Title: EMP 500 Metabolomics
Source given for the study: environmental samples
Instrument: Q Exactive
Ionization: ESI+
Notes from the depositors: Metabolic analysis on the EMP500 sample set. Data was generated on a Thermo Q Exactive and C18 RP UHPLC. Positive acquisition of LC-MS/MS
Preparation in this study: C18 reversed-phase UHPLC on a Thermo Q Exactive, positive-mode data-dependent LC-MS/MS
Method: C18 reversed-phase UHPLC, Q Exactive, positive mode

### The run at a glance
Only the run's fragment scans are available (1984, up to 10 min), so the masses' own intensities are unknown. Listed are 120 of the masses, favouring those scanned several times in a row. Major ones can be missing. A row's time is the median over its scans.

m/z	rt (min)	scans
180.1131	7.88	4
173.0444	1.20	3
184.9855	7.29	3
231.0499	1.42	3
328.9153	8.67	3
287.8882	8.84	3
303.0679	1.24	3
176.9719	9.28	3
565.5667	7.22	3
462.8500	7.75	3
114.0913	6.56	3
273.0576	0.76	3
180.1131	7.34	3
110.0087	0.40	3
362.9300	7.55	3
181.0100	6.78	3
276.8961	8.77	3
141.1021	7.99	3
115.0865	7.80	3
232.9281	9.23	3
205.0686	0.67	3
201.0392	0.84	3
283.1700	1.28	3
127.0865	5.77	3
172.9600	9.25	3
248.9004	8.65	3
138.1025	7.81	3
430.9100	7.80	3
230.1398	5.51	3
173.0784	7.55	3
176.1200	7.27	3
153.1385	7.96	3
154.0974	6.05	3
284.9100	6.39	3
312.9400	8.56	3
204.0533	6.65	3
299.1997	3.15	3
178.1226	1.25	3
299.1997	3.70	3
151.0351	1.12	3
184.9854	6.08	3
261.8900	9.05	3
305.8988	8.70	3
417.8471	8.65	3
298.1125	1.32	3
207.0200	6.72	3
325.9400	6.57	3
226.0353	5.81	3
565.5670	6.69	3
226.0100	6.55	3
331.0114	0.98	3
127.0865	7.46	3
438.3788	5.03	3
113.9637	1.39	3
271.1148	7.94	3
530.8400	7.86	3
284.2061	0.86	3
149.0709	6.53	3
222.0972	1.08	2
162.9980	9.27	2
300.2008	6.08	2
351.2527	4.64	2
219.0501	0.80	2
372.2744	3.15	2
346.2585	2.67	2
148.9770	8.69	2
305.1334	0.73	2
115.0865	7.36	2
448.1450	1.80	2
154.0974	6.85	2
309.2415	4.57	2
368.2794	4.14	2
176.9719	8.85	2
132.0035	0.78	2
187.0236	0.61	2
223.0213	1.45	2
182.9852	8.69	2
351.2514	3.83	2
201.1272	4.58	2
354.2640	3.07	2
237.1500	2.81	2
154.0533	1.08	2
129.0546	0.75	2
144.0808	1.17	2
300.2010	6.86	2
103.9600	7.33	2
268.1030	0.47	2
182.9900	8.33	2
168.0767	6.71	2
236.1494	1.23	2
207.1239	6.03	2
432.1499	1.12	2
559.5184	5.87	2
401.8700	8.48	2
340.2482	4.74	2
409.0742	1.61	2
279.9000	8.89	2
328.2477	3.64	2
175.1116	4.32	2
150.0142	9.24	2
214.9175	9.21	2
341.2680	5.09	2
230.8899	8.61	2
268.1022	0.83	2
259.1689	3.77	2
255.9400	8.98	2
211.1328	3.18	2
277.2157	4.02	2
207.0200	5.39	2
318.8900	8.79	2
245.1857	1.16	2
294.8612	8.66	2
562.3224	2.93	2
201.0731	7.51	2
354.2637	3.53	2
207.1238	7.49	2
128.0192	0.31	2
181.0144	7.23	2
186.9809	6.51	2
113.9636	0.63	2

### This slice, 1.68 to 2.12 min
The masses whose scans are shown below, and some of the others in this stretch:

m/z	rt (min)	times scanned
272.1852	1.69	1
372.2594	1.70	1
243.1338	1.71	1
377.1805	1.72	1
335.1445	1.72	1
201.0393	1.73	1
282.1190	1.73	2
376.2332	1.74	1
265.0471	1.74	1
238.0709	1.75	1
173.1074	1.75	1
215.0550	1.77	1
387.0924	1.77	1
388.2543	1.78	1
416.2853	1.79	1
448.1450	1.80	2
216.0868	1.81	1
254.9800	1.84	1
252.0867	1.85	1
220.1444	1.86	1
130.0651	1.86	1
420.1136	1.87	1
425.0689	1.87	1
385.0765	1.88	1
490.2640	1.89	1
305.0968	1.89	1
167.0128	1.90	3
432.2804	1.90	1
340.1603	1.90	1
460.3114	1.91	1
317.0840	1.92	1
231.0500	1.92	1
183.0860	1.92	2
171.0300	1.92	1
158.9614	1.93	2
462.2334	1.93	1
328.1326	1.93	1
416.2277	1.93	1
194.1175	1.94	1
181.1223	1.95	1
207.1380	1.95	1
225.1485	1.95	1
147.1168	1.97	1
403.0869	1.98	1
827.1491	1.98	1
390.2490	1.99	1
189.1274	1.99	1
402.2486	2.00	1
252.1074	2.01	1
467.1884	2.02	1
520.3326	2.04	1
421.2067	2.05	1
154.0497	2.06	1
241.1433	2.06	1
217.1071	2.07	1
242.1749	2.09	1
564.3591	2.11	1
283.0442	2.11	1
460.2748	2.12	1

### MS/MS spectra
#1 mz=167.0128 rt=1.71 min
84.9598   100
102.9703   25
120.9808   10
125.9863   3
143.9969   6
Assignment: Reads as inorganic or metal-containing ion.

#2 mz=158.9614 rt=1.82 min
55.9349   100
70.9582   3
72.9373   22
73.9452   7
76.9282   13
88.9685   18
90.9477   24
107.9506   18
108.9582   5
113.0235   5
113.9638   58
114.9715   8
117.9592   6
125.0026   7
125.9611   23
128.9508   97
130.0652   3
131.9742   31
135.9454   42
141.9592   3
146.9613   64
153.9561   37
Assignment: Reads as salt cluster ion.

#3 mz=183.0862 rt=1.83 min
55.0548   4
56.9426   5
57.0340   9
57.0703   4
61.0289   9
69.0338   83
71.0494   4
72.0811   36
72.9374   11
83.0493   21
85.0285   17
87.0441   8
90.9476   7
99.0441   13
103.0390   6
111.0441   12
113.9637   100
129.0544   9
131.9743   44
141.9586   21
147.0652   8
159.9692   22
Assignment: Ion C6H15O6+, likely [M+H]+ of C6H14O6; structure open. Some main peaks are unassigned, so the spectrum may be mixed.

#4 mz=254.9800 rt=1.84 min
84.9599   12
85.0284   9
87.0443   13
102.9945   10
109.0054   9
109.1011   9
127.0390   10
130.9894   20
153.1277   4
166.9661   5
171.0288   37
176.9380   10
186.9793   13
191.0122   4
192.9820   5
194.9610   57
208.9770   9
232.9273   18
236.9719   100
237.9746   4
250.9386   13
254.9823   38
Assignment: By mass alone: 87.0443 C4H7O2+, 85.0284 C4H5O2+.

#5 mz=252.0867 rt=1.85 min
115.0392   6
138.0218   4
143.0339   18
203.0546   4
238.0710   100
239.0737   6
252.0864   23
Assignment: Ion C12H14NO5+, likely [M+H]+ of C12H13NO5; structure open. Class: Carboxylic acids and derivatives. A better scan would help confirm this.
Structure candidates for C12H13NO5 [M+H]+, most likely first:
- 17% n-carboxyacetyl-d-phenylalanine, O=C(O)CC(=O)NC(Cc1ccccc1)C(=O)O
- 83% other
Annotated peaks:
- 252.0864 precursor
- 238.0710 C11H12NO5+ loss of CH2
- 143.0339 C6H7O4+ loss of C6H7NO
- 115.0392 C5H7O3+ loss of C7H7NO2

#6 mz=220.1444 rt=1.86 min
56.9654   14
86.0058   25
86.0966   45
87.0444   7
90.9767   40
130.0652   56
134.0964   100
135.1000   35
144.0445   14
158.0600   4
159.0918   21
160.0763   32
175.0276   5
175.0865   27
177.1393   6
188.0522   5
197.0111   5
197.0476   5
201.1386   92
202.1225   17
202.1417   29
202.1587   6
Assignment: Ion formula C12H18N3O+; adduct and structure open. A better scan would help confirm this.
Annotated peaks:
- 177.1393 C11H17N2+ loss of HNCO
- 175.0865 C10H11N2O+ loss of C2H7N
- 160.0763 C10H10NO+ loss of C2H8N2
- 159.0918 C10H11N2+ loss of C2H7NO
- 134.0964 C9H12N+ loss of C3H6N2O
- 130.0652 C9H8N+ loss of C3H10N2O
- 86.0966 C5H12N+ loss of C7H6N2O

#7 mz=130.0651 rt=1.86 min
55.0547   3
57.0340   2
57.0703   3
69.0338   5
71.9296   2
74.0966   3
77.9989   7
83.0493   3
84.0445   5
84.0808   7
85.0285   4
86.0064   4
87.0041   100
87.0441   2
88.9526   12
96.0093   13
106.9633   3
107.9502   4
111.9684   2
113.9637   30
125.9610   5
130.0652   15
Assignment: Best ion formula, uncertain: C9H8N+. Possibly formed in the source. Some main peaks are unassigned, so the spectrum may be mixed.

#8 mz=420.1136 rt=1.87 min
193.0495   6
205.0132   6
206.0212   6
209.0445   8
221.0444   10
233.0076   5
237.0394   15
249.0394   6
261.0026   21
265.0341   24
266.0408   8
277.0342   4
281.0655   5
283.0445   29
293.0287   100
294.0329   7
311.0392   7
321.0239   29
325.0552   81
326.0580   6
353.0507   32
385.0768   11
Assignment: Neutral losses: H2O + NH3 to 385.0768.

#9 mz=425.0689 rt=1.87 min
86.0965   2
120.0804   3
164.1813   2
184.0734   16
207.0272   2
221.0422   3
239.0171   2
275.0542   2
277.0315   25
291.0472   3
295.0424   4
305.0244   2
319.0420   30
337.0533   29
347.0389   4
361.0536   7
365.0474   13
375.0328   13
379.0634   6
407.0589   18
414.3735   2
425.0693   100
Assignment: Neutral losses: H2O to 407.0589, CH2O2 to 379.0634, C2H4O2 to 365.0474, CH2O2 + H2O to 361.0536. By mass alone: 120.0804 C8H10N+, 86.0965 C5H12N+. Formula candidates: C12H18N4O11P+ 0.33.

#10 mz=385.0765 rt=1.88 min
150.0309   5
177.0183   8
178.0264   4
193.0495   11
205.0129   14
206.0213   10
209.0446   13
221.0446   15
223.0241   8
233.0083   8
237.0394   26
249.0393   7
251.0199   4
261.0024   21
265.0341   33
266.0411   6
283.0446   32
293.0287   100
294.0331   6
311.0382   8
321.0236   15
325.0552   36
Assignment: Best ion formula, uncertain: C16H17O11+.
Annotated peaks:
- 325.0552 C14H13O9+ loss of C2H4O2
- 321.0236 C14H9O9+
- 311.0382 C13H11O9+ loss of C3H6O2
- 293.0287 C13H9O8+ loss of C3H8O3
- 283.0446 C12H11O8+ loss of C4H6O3
- 265.0341 C12H9O7+ loss of C4H8O4
- 249.0393 C12H9O6+ loss of C4H8O5
- 237.0394 C11H9O6+ loss of C5H8O5
- 223.0241 C10H7O6+ loss of C6H10O5
- 221.0446 C11H9O5+ loss of C5H8O6
- 209.0446 C10H9O5+ loss of C6H8O6
- 193.0495 C10H9O4+ loss of C6H8O7
- 177.0183 C9H5O4+

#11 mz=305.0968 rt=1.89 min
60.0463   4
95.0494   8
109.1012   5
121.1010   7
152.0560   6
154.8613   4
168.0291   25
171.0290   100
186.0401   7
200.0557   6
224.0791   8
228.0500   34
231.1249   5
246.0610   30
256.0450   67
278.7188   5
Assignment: Ion C11H17N2O8+, likely [M+NH4]+ of C11H13NO8; structure open. Class: Carboxylic acids and derivatives.
Structure candidates for C11H13NO8 [M+NH4]+, most likely first:
- 12% COC(=O)CN1C(=O)C(OC(C)=O)C(OC(C)=O)C1=O
- 88% other
Annotated peaks:
- 256.0450 C10H10NO7+
- 246.0610 C9H12NO7+ loss of C2H5NO
- 228.0500 C9H10NO6+ loss of C2H7NO2
- 200.0557 C8H10NO5+ loss of C3H7NO3
- 186.0401 C7H8NO5+ loss of C4H9NO3
- 171.0290 C7H7O5+ loss of C4H10N2O3
- 168.0291 C7H6NO4+ loss of C4H11NO4
- 152.0560 C4H10NO5+ loss of C7H7NO3
- 121.1010 C9H13+ loss of C2H4N2O8
- 109.1012 C8H13+ loss of C3H4N2O8
- 95.0494 C6H7O+

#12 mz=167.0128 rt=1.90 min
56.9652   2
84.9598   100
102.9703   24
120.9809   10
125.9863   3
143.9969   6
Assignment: Reads as inorganic or metal-containing ion.

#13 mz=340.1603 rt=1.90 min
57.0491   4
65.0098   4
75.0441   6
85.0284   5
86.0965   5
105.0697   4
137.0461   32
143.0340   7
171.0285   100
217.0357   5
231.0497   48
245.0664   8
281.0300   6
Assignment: By mass alone: 86.0965 C5H12N+, 85.0284 C4H5O2+, 75.0441 C3H7O2+.

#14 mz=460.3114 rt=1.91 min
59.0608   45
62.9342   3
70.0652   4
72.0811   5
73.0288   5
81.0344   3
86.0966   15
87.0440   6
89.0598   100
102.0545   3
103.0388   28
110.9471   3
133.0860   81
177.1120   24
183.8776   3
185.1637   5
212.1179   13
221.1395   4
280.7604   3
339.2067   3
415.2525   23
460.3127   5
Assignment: [M+NH4]+ of C20H42O10; best candidate, uncertain: PEG-10EO, CCOCCOCCOCCOCCOCCOCCOCCOCCOCCO. Class: Organooxygen compounds.
Structure candidates for C20H42O10 [M+NH4]+, most likely first:
- 51% PEG-10EO, CCOCCOCCOCCOCCOCCOCCOCCOCCOCCO
- 49% other
Annotated peaks:
- 460.3127 precursor
- 415.2525 C18H39O10+ loss of C2H7N
- 221.1395 C10H21O5+
- 177.1120 C8H17O4+
- 133.0860 C6H13O3+
- 103.0388 C4H7O3+
- 89.0598 C4H9O2+
- 87.0440 C4H7O2+
- 73.0288 C3H5O2+

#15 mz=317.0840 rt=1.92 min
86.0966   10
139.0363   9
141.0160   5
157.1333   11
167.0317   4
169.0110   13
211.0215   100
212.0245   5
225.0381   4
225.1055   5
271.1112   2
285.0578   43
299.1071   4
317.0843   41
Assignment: Neutral losses: CH4O to 285.0578. By mass alone: 86.0966 C5H12N+.

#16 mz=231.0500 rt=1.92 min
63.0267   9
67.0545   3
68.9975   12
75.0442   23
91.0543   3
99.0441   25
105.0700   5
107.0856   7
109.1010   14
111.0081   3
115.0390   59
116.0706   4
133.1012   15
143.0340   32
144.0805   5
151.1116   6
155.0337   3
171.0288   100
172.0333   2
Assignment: Ion C9H11O7+, likely [M+H]+ of C9H10O7; structure open.
Structure candidates for C9H10O7 [M+H]+, most likely first:
- 11% dimethyl (2S)-4-methoxy-5-oxo-2H-furan-2,3-dicarboxylate, COC(=O)C1=C(OC)C(=O)OC1C(=O)OC
- 3% COC(=O)C1=CC(=O)OC1(OC)C(=O)OC (in silico)
- 86% other
Annotated peaks:
- 171.0288 C7H7O5+ loss of C2H4O2
- 143.0340 C6H7O4+ loss of C3H4O3
- 115.0390 C5H7O3+ loss of C4H4O4
- 99.0441 C5H7O2+ loss of C4H4O5
- 75.0442 C3H7O2+ loss of C6H4O5
- 68.9975 C3HO2+ loss of C6H10O5

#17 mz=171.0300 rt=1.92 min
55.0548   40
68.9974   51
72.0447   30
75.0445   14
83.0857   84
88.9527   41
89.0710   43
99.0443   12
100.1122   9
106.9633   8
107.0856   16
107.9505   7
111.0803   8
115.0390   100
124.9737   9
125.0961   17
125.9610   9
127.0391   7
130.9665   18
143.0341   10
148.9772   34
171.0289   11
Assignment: By mass alone: 127.0391 C6H7O3+, 115.0390 C5H7O3+, 99.0443 C5H7O2+.

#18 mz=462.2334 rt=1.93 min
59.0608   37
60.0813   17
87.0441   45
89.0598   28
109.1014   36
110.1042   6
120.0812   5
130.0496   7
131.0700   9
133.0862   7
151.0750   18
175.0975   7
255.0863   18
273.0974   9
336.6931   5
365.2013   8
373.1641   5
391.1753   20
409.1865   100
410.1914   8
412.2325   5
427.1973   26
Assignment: Best ion formula, uncertain: C21H36NO10+.
Annotated peaks:
- 427.1973 C21H31O9+ loss of H2O + NH3
- 409.1865 C21H29O8+ loss of 2 H2O + NH3
- 391.1753 C21H27O7+
- 373.1641 C21H25O6+
- 273.0974 C12H17O7+ loss of C9H19NO3
- 255.0863 C12H15O6+
- 175.0975 C8H15O4+
- 151.0750 C9H11O2+
- 133.0862 C6H13O3+
- 131.0700 C6H11O3+
- 109.1014 C8H13+
- 89.0598 C4H9O2+
- 87.0441 C4H7O2+

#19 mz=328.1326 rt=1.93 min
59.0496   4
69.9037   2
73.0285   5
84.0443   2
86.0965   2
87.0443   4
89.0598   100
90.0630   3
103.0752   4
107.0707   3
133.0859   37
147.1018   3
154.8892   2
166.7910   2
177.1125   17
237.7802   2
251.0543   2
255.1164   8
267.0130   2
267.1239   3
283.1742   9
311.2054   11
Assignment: By mass alone: 89.0598 C4H9O2+, 73.0285 C3H5O2+. Formula candidates: C14H22N3O4S+ 0.11.

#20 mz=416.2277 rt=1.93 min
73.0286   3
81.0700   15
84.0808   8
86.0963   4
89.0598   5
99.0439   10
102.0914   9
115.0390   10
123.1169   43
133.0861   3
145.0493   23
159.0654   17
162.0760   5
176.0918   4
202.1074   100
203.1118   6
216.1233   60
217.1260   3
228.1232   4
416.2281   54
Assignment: Ion C20H34NO8+, likely [M+H]+ of C20H33NO8; structure open.
Annotated peaks:
- 416.2281 precursor
- 228.1232 C11H18NO4+ loss of C9H16O4
- 216.1233 C10H18NO4+
- 202.1074 C9H16NO4+
- 162.0760 C6H12NO4+
- 159.0654 C7H11O4+
- 145.0493 C6H9O4+
- 123.1169 C9H15+
- 115.0390 C5H7O3+
- 102.0914 C5H12NO+
- 99.0439 C5H7O2+
- 89.0598 C4H9O2+
- 86.0963 C5H12N+
- 84.0808 C5H10N+
- 81.0700 C6H9+

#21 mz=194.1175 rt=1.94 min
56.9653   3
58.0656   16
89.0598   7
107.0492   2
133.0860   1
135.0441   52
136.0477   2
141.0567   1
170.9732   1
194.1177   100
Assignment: Ion C11H16NO2+, likely [M]+ of C11H16NO2; structure open.
Structure candidates for C11H16NO2 [M]+, most likely first:
- 57% (4-carboxyphenyl)methyl-trimethylazanium, C[N+](C)(C)Cc1ccc(C(=O)O)cc1
- 6% (3-carboxyphenyl)methyl-trimethylazanium, C[N+](C)(C)Cc1cccc(C(=O)O)c1
- 37% other
Annotated peaks:
- 194.1177 precursor
- 135.0441 C8H7O2+ loss of C3H9N
- 58.0656 C3H8N+ loss of C8H8O2

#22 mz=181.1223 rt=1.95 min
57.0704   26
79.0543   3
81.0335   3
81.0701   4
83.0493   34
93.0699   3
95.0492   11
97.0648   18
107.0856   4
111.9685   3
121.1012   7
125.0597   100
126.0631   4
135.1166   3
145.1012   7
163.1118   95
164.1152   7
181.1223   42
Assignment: Ion formula C11H17O2+; adduct and structure open.
Annotated peaks:
- 181.1223 precursor
- 163.1118 C11H15O+ loss of H2O
- 145.1012 C11H13+ loss of 2 H2O
- 125.0597 C7H9O2+ loss of C4H8
- 121.1012 C9H13+ loss of C2H4O2
- 107.0856 C8H11+ loss of C3H6O2
- 97.0648 C6H9O+ loss of C5H8O
- 95.0492 C6H7O+ loss of C5H10O
- 83.0493 C5H7O+ loss of C6H10O
- 57.0704 C4H9+ loss of C7H8O2

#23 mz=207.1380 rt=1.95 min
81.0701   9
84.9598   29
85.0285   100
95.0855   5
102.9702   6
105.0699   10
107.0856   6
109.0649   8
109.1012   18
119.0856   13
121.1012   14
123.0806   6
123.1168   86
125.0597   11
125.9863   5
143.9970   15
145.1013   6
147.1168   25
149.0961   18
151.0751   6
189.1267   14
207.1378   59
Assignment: Ion C13H19O2+, likely [M+H]+ of C13H18O2; structure open.
Annotated peaks:
- 207.1378 precursor
- 189.1267 C13H17O+ loss of H2O
- 151.0751 C9H11O2+ loss of C4H8
- 149.0961 C10H13O+ loss of C3H6O
- 147.1168 C11H15+ loss of C2H4O2
- 145.1013 C11H13+ loss of C2H6O2
- 125.0597 C7H9O2+ loss of C6H10
- 123.1168 C9H15+ loss of C4H4O2
- 123.0806 C8H11O+ loss of C5H8O
- 121.1012 C9H13+ loss of C4H6O2
- 119.0856 C9H11+ loss of C4H8O2
- 109.1012 C8H13+ loss of C5H6O2
- 109.0649 C7H9O+ loss of C6H10O
- 107.0856 C8H11+ loss of C5H8O2
- 105.0699 C8H9+ loss of C5H10O2
- 95.0855 C7H11+ loss of C6H8O2
- 85.0285 C4H5O2+ loss of C9H14
- 81.0701 C6H9+ loss of C7H10O2

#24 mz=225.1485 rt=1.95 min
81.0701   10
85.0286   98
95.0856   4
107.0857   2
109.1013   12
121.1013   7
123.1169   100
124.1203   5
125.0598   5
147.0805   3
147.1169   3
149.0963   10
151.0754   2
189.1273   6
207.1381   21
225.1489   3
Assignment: Ion formula C13H21O3+; adduct and structure open.
Annotated peaks:
- 225.1489 precursor
- 207.1381 C13H19O2+ loss of H2O
- 189.1273 C13H17O+ loss of 2 H2O
- 149.0963 C10H13O+ loss of C3H8O2
- 125.0598 C7H9O2+ loss of C6H12O
- 123.1169 C9H15+ loss of C4H6O3
- 121.1013 C9H13+ loss of C4H8O3
- 109.1013 C8H13+ loss of C5H8O3
- 85.0286 C4H5O2+ loss of C9H16O
- 81.0701 C6H9+ loss of C7H12O3

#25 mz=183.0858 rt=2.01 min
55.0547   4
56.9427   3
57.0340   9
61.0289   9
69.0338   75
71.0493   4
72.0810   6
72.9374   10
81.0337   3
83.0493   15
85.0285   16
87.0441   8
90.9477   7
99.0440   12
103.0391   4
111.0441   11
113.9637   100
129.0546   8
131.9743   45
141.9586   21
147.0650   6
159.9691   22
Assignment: Ion formula C6H15O6+; adduct and structure open. Some main peaks are unassigned, so the spectrum may be mixed.

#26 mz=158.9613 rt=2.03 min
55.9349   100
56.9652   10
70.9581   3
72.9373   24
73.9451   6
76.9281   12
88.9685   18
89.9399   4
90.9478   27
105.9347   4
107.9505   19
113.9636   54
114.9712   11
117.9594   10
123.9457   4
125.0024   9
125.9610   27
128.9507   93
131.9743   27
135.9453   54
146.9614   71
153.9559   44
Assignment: Reads as salt cluster ion.

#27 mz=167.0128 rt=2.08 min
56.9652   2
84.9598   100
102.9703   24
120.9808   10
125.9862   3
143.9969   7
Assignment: Reads as inorganic or metal-containing ion.

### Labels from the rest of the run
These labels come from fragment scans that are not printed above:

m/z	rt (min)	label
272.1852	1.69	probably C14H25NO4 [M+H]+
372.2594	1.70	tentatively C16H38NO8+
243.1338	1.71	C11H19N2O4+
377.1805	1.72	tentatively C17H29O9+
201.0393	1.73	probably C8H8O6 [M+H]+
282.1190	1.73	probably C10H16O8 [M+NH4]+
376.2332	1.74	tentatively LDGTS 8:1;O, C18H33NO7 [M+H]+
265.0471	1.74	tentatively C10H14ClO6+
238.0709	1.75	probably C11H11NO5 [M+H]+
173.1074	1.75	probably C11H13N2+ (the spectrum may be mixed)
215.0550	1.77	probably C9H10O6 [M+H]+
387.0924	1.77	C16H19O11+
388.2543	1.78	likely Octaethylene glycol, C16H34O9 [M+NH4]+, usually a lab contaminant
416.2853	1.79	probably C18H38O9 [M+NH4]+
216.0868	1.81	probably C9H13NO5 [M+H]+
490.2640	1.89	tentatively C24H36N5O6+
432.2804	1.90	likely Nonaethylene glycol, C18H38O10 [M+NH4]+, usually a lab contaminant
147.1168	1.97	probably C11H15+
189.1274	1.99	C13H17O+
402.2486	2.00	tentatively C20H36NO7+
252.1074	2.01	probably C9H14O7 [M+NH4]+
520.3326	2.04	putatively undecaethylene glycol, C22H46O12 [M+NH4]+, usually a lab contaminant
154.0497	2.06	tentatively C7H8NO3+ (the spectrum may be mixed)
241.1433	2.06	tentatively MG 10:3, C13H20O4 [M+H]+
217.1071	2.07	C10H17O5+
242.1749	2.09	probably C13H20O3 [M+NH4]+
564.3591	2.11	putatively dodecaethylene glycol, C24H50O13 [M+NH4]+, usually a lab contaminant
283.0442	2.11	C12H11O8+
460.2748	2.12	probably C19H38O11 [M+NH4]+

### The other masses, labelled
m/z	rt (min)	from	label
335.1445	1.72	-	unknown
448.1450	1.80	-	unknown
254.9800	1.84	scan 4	unknown
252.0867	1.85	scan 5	probably C12H13NO5 [M+H]+
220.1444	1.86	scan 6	probably C12H18N3O+
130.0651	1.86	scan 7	tentatively C9H8N+ (the spectrum may be mixed)
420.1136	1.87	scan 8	unknown
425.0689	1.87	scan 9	unknown
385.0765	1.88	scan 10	tentatively C16H17O11+
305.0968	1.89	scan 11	probably C11H13NO8 [M+NH4]+
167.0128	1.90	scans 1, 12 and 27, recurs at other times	probably an inorganic or metal-containing ion (perhaps background, or a peak's tail)
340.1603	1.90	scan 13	unknown
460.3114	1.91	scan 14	tentatively PEG-10EO, C20H42O10 [M+NH4]+, usually a lab contaminant
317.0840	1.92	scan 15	unknown
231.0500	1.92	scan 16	probably C9H10O7 [M+H]+
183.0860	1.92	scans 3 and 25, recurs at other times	probably C6H14O6 [M+H]+ (the spectrum may be mixed) (perhaps background, or a peak's tail)
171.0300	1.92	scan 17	unknown
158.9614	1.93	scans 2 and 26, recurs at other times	probably a salt cluster ion (perhaps background, or a peak's tail)
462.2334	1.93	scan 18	tentatively C21H36NO10+
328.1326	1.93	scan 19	unknown
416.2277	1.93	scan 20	probably C20H33NO8 [M+H]+
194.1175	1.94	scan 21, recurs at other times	probably C11H16NO2 [M]+ (perhaps background, or a peak's tail)
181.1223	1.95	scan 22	C11H17O2+
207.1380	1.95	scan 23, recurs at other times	probably C13H18O2 [M+H]+ (perhaps background, or a peak's tail)
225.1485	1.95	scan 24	C13H21O3+
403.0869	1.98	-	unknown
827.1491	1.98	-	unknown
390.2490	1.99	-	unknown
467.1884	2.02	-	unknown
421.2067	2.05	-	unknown